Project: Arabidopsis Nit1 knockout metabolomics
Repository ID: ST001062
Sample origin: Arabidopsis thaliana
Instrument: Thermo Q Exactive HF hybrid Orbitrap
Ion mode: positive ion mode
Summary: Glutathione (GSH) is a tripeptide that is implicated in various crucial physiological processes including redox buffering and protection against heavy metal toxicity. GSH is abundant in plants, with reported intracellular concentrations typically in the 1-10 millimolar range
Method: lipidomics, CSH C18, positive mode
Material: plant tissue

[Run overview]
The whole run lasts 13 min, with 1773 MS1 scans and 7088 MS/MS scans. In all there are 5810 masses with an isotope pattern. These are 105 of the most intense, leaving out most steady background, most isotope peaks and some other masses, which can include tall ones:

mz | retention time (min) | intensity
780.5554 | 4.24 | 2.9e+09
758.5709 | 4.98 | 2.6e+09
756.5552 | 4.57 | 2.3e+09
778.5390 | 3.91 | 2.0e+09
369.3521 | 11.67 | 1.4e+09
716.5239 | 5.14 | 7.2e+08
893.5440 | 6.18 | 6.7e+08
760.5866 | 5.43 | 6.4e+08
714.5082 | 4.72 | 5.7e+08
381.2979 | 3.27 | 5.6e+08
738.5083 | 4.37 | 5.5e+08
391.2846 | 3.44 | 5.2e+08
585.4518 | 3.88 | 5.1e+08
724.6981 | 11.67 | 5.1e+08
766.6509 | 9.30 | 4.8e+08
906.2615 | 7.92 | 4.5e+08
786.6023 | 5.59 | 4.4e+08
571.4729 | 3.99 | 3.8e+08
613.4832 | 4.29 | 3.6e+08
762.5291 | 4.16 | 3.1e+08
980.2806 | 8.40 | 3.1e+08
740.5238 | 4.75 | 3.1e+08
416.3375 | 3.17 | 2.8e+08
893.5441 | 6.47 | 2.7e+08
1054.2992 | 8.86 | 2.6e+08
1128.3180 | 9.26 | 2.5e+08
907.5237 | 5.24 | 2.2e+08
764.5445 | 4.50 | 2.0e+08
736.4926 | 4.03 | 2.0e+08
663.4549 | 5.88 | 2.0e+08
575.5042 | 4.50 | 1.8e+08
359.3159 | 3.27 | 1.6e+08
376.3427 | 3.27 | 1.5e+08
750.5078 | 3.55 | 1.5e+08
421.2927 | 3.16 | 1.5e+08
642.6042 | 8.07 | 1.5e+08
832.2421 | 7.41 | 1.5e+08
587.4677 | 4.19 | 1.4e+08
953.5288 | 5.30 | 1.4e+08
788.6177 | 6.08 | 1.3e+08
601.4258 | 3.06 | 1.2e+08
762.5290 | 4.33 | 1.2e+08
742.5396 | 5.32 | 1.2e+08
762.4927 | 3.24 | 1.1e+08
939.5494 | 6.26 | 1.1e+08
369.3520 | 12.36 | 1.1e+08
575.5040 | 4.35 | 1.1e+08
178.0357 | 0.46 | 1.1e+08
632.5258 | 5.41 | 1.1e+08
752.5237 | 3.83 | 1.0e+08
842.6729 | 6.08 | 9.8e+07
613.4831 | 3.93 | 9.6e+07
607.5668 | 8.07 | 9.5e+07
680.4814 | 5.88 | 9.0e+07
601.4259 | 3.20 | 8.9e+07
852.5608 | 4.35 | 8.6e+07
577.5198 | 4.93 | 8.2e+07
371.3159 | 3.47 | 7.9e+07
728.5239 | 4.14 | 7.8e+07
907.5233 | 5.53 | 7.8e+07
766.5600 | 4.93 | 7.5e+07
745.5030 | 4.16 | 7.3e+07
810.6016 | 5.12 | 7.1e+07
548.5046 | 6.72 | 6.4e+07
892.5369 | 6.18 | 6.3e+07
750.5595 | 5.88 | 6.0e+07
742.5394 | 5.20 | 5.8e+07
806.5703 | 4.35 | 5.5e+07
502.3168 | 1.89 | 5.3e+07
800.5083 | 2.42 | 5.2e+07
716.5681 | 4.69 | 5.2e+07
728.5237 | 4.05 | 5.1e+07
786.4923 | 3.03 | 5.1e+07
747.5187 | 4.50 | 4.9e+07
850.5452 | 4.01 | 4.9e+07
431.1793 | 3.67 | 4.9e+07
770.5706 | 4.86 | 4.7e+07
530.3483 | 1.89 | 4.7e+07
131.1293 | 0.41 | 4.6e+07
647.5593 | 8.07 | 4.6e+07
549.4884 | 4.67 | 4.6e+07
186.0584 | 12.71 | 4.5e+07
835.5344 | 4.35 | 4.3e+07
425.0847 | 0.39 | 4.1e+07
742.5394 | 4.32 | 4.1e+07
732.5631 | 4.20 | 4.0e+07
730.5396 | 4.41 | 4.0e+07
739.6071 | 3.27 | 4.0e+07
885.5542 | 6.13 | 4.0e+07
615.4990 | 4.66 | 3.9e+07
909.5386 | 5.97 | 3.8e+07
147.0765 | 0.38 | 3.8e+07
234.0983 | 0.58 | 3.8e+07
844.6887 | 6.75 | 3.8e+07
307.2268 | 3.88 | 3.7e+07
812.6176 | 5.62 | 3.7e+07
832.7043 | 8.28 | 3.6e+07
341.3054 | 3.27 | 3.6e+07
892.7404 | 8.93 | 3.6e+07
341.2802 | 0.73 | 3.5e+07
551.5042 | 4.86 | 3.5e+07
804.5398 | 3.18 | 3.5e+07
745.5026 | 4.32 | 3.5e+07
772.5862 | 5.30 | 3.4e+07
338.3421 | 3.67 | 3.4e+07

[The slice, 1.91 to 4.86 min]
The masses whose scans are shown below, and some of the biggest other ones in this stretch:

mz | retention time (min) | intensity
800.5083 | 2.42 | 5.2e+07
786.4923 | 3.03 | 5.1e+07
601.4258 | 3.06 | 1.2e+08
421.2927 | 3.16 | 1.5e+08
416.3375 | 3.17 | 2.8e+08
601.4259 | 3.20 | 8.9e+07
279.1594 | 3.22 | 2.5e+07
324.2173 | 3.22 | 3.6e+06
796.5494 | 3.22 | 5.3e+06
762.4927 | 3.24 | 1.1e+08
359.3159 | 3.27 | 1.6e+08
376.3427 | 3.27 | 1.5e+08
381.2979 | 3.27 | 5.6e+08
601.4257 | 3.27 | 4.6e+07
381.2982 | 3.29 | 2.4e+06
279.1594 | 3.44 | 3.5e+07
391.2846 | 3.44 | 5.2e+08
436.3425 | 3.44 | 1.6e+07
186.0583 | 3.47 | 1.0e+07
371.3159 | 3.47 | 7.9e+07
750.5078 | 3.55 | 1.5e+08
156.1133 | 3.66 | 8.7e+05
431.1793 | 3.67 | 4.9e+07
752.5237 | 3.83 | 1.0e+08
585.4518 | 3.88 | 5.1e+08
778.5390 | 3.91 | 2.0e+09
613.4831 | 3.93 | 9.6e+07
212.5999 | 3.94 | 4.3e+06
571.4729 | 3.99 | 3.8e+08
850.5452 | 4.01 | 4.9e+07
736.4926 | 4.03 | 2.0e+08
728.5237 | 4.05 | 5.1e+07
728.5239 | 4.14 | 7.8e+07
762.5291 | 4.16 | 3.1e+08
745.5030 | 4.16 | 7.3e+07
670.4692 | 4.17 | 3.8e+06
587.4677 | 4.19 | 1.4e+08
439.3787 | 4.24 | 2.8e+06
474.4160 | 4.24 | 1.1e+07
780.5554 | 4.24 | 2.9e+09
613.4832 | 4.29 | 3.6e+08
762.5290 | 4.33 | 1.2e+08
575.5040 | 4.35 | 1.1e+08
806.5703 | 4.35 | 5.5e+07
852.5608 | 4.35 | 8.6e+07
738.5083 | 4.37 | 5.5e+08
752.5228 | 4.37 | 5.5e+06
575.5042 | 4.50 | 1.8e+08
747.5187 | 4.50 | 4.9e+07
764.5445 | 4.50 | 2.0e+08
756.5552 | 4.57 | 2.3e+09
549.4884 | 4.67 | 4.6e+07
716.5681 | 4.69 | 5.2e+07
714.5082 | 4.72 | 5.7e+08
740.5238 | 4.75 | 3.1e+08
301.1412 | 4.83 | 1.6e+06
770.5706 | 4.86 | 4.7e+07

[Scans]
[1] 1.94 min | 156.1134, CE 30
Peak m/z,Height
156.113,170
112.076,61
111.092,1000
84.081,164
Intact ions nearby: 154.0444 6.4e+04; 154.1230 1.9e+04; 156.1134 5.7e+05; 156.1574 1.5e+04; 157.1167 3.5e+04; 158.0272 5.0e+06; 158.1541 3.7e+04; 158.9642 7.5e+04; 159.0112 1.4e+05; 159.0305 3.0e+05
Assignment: C7H14N3O+; most likely C7H13N3O as [M+H]+. No structure assigned. Confidence 0.71.
Peaks:
84.081: C5H10N+ (loss of C2H4N2O)
111.092: C6H11N2+ (loss of CH3NO)
112.076: C6H10NO+ (loss of CH4N2)
156.113: precursor

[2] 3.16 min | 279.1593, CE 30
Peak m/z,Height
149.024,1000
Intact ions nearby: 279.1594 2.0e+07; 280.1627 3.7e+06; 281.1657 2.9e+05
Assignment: [M+H]+ of C16H22O4; a weak lead is Dibutyl phthalate, CCCCOC(=O)c1ccccc1C(=O)OCCCC or something close to it. Confidence 0.62.
Ranked candidates for C16H22O4 [M+H]+:
Dibutyl phthalate, CCCCOC(=O)c1ccccc1C(=O)OCCCC 0.48
Diisobutyl phthalate, CC(C)COC(=O)c1ccccc1C(=O)OCC(C)C 0.06
Octyl hydrogen phthalate, CCCCCCCCOC(=O)c1ccccc1C(=O)O 0.06
something else 0.40
Peaks:
149.024: C8H5O3+ (loss of C8H18O)

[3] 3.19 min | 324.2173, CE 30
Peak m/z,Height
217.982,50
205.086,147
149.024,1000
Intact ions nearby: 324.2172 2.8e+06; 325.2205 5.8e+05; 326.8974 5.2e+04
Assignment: C18H30NO4+; most likely C18H26O4 as [M+NH4]+. No structure assigned. Confidence 0.70. Likely class: Benzene and substituted derivatives.
Peaks:
149.024: C8H5O3+

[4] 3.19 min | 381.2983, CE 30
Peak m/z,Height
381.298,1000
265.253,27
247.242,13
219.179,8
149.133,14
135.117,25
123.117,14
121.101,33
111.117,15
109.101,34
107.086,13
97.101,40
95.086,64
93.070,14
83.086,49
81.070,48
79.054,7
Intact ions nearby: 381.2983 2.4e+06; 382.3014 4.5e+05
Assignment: Tentatively the lipid MG 18:0 (C21H42O4, [M+Na]+). This ion alone may not settle the call. Confidence 0.68.
Peaks:
79.054: C6H7+
81.070: C6H9+
83.086: C6H11+
93.070: C7H9+
95.086: C7H11+
97.101: C7H13+
107.086: C8H11+
109.101: C8H13+
111.117: C8H15+
121.101: C9H13+
123.117: C9H15+
135.117: C10H15+
149.133: C11H17+
247.242: C18H31+
265.253: C18H33O+
381.298: precursor

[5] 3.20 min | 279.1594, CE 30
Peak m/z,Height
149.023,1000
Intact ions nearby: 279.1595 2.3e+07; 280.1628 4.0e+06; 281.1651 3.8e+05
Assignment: [M+H]+ of C16H22O4; a weak lead is Dibutyl phthalate, CCCCOC(=O)c1ccccc1C(=O)OCCCC or something close to it. Confidence 0.63.
Ranked candidates for C16H22O4 [M+H]+:
Dibutyl phthalate, CCCCOC(=O)c1ccccc1C(=O)OCCCC 0.48
Diisobutyl phthalate, CC(C)COC(=O)c1ccccc1C(=O)OCC(C)C 0.07
Octyl hydrogen phthalate, CCCCCCCCOC(=O)c1ccccc1C(=O)O 0.06
Butyl isobutyl phthalate, CCCCOC(=O)c1ccccc1C(=O)OCC(C)C 0.03
something else 0.36
Peaks:
149.023: C8H5O3+ (loss of C8H18O)

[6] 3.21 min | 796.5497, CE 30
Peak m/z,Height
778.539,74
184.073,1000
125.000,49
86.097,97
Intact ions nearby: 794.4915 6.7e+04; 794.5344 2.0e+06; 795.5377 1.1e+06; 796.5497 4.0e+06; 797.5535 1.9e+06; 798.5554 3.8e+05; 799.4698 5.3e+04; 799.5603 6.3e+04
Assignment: C44H79NO9P+; most likely C44H78NO9P as [M+H]+. No structure assigned. Confidence 0.79.
Peaks:
86.097: C5H12N+
125.000: C2H6O4P+
184.073: C5H15NO4P+
778.539: C44H77NO8P+ (loss of H2O)

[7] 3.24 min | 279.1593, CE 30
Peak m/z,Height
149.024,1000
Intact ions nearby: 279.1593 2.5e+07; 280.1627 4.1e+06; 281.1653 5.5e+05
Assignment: [M+H]+ of C16H22O4; a weak lead is Dibutyl phthalate, CCCCOC(=O)c1ccccc1C(=O)OCCCC or something close to it. Confidence 0.61.
Ranked candidates for C16H22O4 [M+H]+:
Dibutyl phthalate, CCCCOC(=O)c1ccccc1C(=O)OCCCC 0.48
Diisobutyl phthalate, CC(C)COC(=O)c1ccccc1C(=O)OCC(C)C 0.06
Octyl hydrogen phthalate, CCCCCCCCOC(=O)c1ccccc1C(=O)O 0.06
Butyl isobutyl phthalate, CCCCOC(=O)c1ccccc1C(=O)OCC(C)C 0.03
something else 0.37
Peaks:
149.024: C8H5O3+ (loss of C8H18O)

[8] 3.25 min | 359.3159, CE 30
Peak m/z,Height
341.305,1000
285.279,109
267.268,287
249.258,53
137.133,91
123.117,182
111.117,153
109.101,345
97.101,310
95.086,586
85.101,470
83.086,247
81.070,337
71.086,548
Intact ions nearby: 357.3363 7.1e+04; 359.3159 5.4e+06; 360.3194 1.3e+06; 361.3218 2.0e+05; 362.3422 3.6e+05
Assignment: [M+H]+ of C21H42O4. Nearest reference: MG 18:0; the fit is partial.
Peaks:
71.086: C5H11+
81.070: C6H9+
83.086: C6H11+
85.101: C6H13+
95.086: C7H11+
97.101: C7H13+
109.101: C8H13+
111.117: C8H15+
123.117: C9H15+
137.133: C10H17+
249.258: C18H33+
267.268: C18H35O+ (loss of C3H8O3)
285.279: C18H37O2+ (loss of C3H6O2)
341.305: C21H41O3+ (loss of H2O)

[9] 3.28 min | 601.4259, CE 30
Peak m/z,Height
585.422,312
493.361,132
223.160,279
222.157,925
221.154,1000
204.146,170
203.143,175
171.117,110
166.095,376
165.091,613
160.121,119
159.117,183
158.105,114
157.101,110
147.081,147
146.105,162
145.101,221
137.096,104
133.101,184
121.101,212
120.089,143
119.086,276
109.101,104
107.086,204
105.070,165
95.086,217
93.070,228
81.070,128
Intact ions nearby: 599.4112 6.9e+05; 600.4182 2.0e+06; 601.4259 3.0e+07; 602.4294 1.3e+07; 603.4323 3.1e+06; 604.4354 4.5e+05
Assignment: Ion formula C40H57O4+; adduct and structure open. This scan alone may not settle the call. Confidence 0.97.
Peaks:
81.070: C6H9+
93.070: C7H9+
95.086: C7H11+
105.070: C8H9+
107.086: C8H11+
109.101: C8H13+
119.086: C9H11+
121.101: C9H13+
133.101: C10H13+
137.096: C9H13O+
145.101: C11H13+
147.081: C10H11O+
157.101: C12H13+
159.117: C12H15+
165.091: C10H13O2+
171.117: C13H15+
203.143: C14H19O+
221.154: C14H21O2+

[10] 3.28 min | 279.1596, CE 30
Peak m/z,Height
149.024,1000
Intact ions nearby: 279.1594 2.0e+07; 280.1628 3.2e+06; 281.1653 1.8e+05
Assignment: [M+H]+ of C16H22O4; a weak lead is Dibutyl phthalate, CCCCOC(=O)c1ccccc1C(=O)OCCCC or something close to it. Confidence 0.63.
Ranked candidates for C16H22O4 [M+H]+:
Dibutyl phthalate, CCCCOC(=O)c1ccccc1C(=O)OCCCC 0.48
Diisobutyl phthalate, CC(C)COC(=O)c1ccccc1C(=O)OCC(C)C 0.07
Octyl hydrogen phthalate, CCCCCCCCOC(=O)c1ccccc1C(=O)O 0.06
something else 0.39
Peaks:
149.024: C8H5O3+ (loss of C8H18O)

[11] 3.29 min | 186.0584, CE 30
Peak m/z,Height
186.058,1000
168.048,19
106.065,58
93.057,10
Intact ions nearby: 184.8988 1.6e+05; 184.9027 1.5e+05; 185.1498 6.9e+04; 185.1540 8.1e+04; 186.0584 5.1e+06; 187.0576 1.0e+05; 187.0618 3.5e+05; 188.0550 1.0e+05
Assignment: Best ion formula, uncertain: C8H12NO2S+. The call may need more than this one scan. Confidence 0.78.
Peaks:
93.057: C6H7N+•
106.065: C7H8N+ (loss of CH4O2S)
168.048: C8H10NOS+ (loss of H2O)
186.058: precursor

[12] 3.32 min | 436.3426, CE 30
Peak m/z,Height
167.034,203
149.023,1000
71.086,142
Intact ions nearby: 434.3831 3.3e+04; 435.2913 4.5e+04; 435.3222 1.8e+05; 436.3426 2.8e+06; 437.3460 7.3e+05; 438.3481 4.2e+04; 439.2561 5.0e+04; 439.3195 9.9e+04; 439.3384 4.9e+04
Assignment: C26H46NO4+; most likely C26H42O4 as [M+NH4]+. No structure assigned. Confidence 0.93.
Ranked candidates for C26H42O4 [M+NH4]+:
Dinonyl phthalate, CCCCCCCCCOC(=O)c1ccccc1C(=O)OCCCCCCCCC 0.11
Octyl decyl phthalate, CCCCCCCCCCOC(=O)c1ccccc1C(=O)OCCCCCCCC 0.05
1-O-heptyl 2-O-undecyl benzene-1,2-dicarboxylate, CCCCCCCCCCCOC(=O)c1ccccc1C(=O)OCCCCCCC 0.04
bis(2-ethylheptyl) benzene-1,2-dicarboxylate, CCCCCC(CC)COC(=O)c1ccccc1C(=O)OCC(CC)CCCCC 0.03
something else 0.77
Peaks:
71.086: C5H11+
149.023: C8H5O3+
167.034: C8H7O4+

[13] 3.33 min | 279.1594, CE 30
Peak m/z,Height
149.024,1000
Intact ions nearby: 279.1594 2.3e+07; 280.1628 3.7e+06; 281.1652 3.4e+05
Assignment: [M+H]+ of C16H22O4; a weak lead is Dibutyl phthalate, CCCCOC(=O)c1ccccc1C(=O)OCCCC or something close to it. Confidence 0.63.
Ranked candidates for C16H22O4 [M+H]+:
Dibutyl phthalate, CCCCOC(=O)c1ccccc1C(=O)OCCCC 0.48
Diisobutyl phthalate, CC(C)COC(=O)c1ccccc1C(=O)OCC(C)C 0.07
Octyl hydrogen phthalate, CCCCCCCCOC(=O)c1ccccc1C(=O)O 0.06
Butyl isobutyl phthalate, CCCCOC(=O)c1ccccc1C(=O)OCC(C)C 0.03
something else 0.36
Peaks:
149.024: C8H5O3+ (loss of C8H18O)

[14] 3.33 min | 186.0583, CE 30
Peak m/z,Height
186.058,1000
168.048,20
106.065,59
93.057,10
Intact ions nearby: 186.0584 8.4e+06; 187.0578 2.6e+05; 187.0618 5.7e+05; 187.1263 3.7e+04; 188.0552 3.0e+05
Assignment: Best ion formula, uncertain: C8H12NO2S+. The call may need more than this one scan. Confidence 0.73.
Peaks:
93.057: C6H7N+•
106.065: C7H8N+ (loss of CH4O2S)
168.048: C8H10NOS+ (loss of H2O)
186.058: precursor

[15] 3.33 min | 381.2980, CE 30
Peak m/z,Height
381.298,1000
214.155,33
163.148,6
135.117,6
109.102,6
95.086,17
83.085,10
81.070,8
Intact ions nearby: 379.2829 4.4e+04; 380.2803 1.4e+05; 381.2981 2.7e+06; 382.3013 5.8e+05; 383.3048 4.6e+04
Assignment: Appears at about the same time as scan 8, and the two masses fit one molecule, C21H42O4, as [M+H]+ there and [M+Na]+ here. So this ion is probably C21H42NaO4+.
Peaks:
81.070: C6H9+
83.085: C6H11+
95.086: C7H11+
109.102: C8H13+
135.117: C10H15+
163.148: C12H19+
381.298: precursor

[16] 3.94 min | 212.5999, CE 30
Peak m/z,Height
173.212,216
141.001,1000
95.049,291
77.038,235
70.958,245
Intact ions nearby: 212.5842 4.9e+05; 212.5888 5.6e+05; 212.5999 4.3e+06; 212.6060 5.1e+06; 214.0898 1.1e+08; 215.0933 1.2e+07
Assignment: No annotation. The spectrum may be mixed.

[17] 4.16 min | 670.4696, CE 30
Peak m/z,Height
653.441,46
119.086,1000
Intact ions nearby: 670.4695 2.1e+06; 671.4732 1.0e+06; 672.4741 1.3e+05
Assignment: Best ion formula, uncertain: C40H64NO7+. Confidence 0.77.
Peaks:
119.086: C9H11+
653.441: C40H61O7+ (loss of NH3)

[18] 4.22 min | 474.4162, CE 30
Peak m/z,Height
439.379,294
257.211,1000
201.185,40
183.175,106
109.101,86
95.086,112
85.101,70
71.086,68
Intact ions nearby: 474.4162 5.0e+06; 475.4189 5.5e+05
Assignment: The fragments point to diacylglycerol: DG 12:0_12:0, C27H52O5, [M+NH4]+.
Peaks:
71.086: C5H11+
85.101: C6H13+
95.086: C7H11+
109.101: C8H13+
183.175: C12H23O+
201.185: C12H25O2+
257.211: C15H29O3+
439.379: C27H51O4+ (loss of H2O + NH3)

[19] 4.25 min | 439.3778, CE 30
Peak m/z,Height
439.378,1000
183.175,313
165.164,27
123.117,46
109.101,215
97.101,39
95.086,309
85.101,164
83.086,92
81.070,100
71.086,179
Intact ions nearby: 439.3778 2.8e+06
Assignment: Appears at about the same time as scan 18, and the two masses fit one molecule, C27H52O5, as [M+NH4]+ there and [M+H-H2O]+ here. So this ion is probably C27H51O4+.
Peaks:
71.086: C5H11+
81.070: C6H9+
83.086: C6H11+
85.101: C6H13+
95.086: C7H11+
97.101: C7H13+
109.101: C8H13+
123.117: C9H15+
165.164: C12H21+
183.175: C12H23O+
439.378: precursor

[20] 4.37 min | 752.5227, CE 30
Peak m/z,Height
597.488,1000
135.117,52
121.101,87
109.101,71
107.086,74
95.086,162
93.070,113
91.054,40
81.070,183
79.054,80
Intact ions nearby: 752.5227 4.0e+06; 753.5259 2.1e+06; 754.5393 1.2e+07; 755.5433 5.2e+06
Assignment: C40H76NNaO8P+; most likely C40H76NO8P as [M+Na]+. No structure assigned. This ion alone may not settle the call. Confidence 0.72.
Peaks:
79.054: C6H7+
81.070: C6H9+
91.054: C7H7+
93.070: C7H9+
95.086: C7H11+
107.086: C8H11+
109.101: C8H13+
121.101: C9H13+
135.117: C10H15+
597.488: C39H65O4+

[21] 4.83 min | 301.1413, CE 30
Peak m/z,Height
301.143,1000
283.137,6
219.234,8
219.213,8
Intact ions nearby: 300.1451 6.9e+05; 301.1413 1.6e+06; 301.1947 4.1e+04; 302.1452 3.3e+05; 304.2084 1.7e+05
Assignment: Ion formula C16H22NaO4+; adduct and structure open. This ion alone may not settle the call.

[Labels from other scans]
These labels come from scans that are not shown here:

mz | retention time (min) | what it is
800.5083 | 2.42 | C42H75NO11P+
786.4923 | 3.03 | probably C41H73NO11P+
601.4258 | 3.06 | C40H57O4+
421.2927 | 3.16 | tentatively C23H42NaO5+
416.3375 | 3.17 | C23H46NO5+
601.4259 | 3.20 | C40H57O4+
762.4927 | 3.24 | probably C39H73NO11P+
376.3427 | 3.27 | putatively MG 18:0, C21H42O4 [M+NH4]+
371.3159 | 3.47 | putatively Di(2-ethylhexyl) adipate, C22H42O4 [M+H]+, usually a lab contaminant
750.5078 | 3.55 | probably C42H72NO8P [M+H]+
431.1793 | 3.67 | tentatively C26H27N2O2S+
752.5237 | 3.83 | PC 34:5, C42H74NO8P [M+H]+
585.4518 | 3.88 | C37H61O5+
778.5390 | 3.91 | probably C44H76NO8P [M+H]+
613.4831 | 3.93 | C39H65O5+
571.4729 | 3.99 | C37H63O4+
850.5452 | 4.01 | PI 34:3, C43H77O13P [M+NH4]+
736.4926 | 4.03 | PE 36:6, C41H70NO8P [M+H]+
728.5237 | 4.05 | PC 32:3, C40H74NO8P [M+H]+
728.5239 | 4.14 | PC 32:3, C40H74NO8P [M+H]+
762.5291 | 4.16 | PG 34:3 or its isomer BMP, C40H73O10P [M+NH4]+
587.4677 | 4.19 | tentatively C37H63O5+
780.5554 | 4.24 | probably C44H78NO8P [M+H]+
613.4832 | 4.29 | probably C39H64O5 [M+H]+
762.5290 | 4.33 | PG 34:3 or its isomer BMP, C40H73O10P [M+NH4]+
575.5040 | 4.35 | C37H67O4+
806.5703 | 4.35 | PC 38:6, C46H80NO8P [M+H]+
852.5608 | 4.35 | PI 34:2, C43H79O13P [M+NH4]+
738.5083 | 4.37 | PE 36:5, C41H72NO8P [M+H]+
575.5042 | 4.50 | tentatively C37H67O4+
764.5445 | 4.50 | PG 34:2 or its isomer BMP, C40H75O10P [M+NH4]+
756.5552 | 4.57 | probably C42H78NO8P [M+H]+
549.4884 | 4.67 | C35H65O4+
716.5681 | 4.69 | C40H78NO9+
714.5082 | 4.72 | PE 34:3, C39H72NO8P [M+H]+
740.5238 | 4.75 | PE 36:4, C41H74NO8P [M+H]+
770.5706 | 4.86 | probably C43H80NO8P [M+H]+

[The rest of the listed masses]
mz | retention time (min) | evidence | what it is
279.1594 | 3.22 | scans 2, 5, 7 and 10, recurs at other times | tentatively Dibutyl phthalate or an isomer, C16H22O4 [M+H]+, usually a lab contaminant (perhaps background, or a peak's tail)
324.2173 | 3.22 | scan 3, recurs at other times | probably C18H26O4 [M+NH4]+ (perhaps background, or a peak's tail)
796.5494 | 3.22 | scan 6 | probably C44H78NO9P [M+H]+
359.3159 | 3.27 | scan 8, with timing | probably [M+H]+ of the molecule that gives 376.3427 (putatively MG 18:0)
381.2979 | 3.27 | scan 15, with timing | probably [M+Na]+ of the molecule that gives 376.3427 (putatively MG 18:0)
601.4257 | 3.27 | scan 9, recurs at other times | probably C40H57O4+ (perhaps background, or a peak's tail)
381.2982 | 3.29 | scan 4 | tentatively MG 18:0, C21H42O4 [M+Na]+
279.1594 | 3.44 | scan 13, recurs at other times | tentatively Dibutyl phthalate or an isomer, C16H22O4 [M+H]+, usually a lab contaminant (perhaps background, or a peak's tail)
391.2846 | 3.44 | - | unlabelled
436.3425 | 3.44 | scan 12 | probably C26H42O4 [M+NH4]+
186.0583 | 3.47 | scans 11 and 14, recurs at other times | tentatively C8H12NO2S+ (perhaps background, or a peak's tail)
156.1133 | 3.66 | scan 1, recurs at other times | probably C7H13N3O [M+H]+ (perhaps background, or a peak's tail)
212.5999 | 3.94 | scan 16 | unlabelled
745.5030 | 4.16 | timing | probably [M+H]+ of the molecule that gives 762.5291 (PG 34:3 or its isomer BMP)
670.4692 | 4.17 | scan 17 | tentatively C40H64NO7+
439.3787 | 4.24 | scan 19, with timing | probably [M+H-H2O]+ of the molecule that gives 474.4160 (DG 12:0_12:0)
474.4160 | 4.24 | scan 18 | DG 12:0_12:0, C27H52O5 [M+NH4]+
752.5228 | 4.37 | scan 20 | probably C40H76NO8P [M+Na]+
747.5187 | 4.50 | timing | probably [M+H]+ of the molecule that gives 764.5445 (PG 34:2 or its isomer BMP)
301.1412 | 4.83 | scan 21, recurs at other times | probably C16H22NaO4+ (perhaps background, or a peak's tail)

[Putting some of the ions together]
- At 3.27 min, 3 masses probably come from one molecule, putatively MG 18:0 (C21H42O4): 376.3427 [M+NH4]+, 359.3159 [M+H]+ and 381.2979 [M+Na]+.
- At 4.16 min, 2 masses probably come from one molecule, PG 34:3 or its isomer BMP (C40H73O10P): 762.5291 [M+NH4]+ and 745.5030 [M+H]+.
- At 4.24 min, 2 masses probably come from one molecule, DG 12:0_12:0 (C27H52O5): 474.4160 [M+NH4]+ and 439.3787 [M+H-H2O]+.
- At 4.50 min, 2 masses probably come from one molecule, PG 34:2 or its isomer BMP (C40H75O10P): 764.5445 [M+NH4]+ and 747.5187 [M+H]+.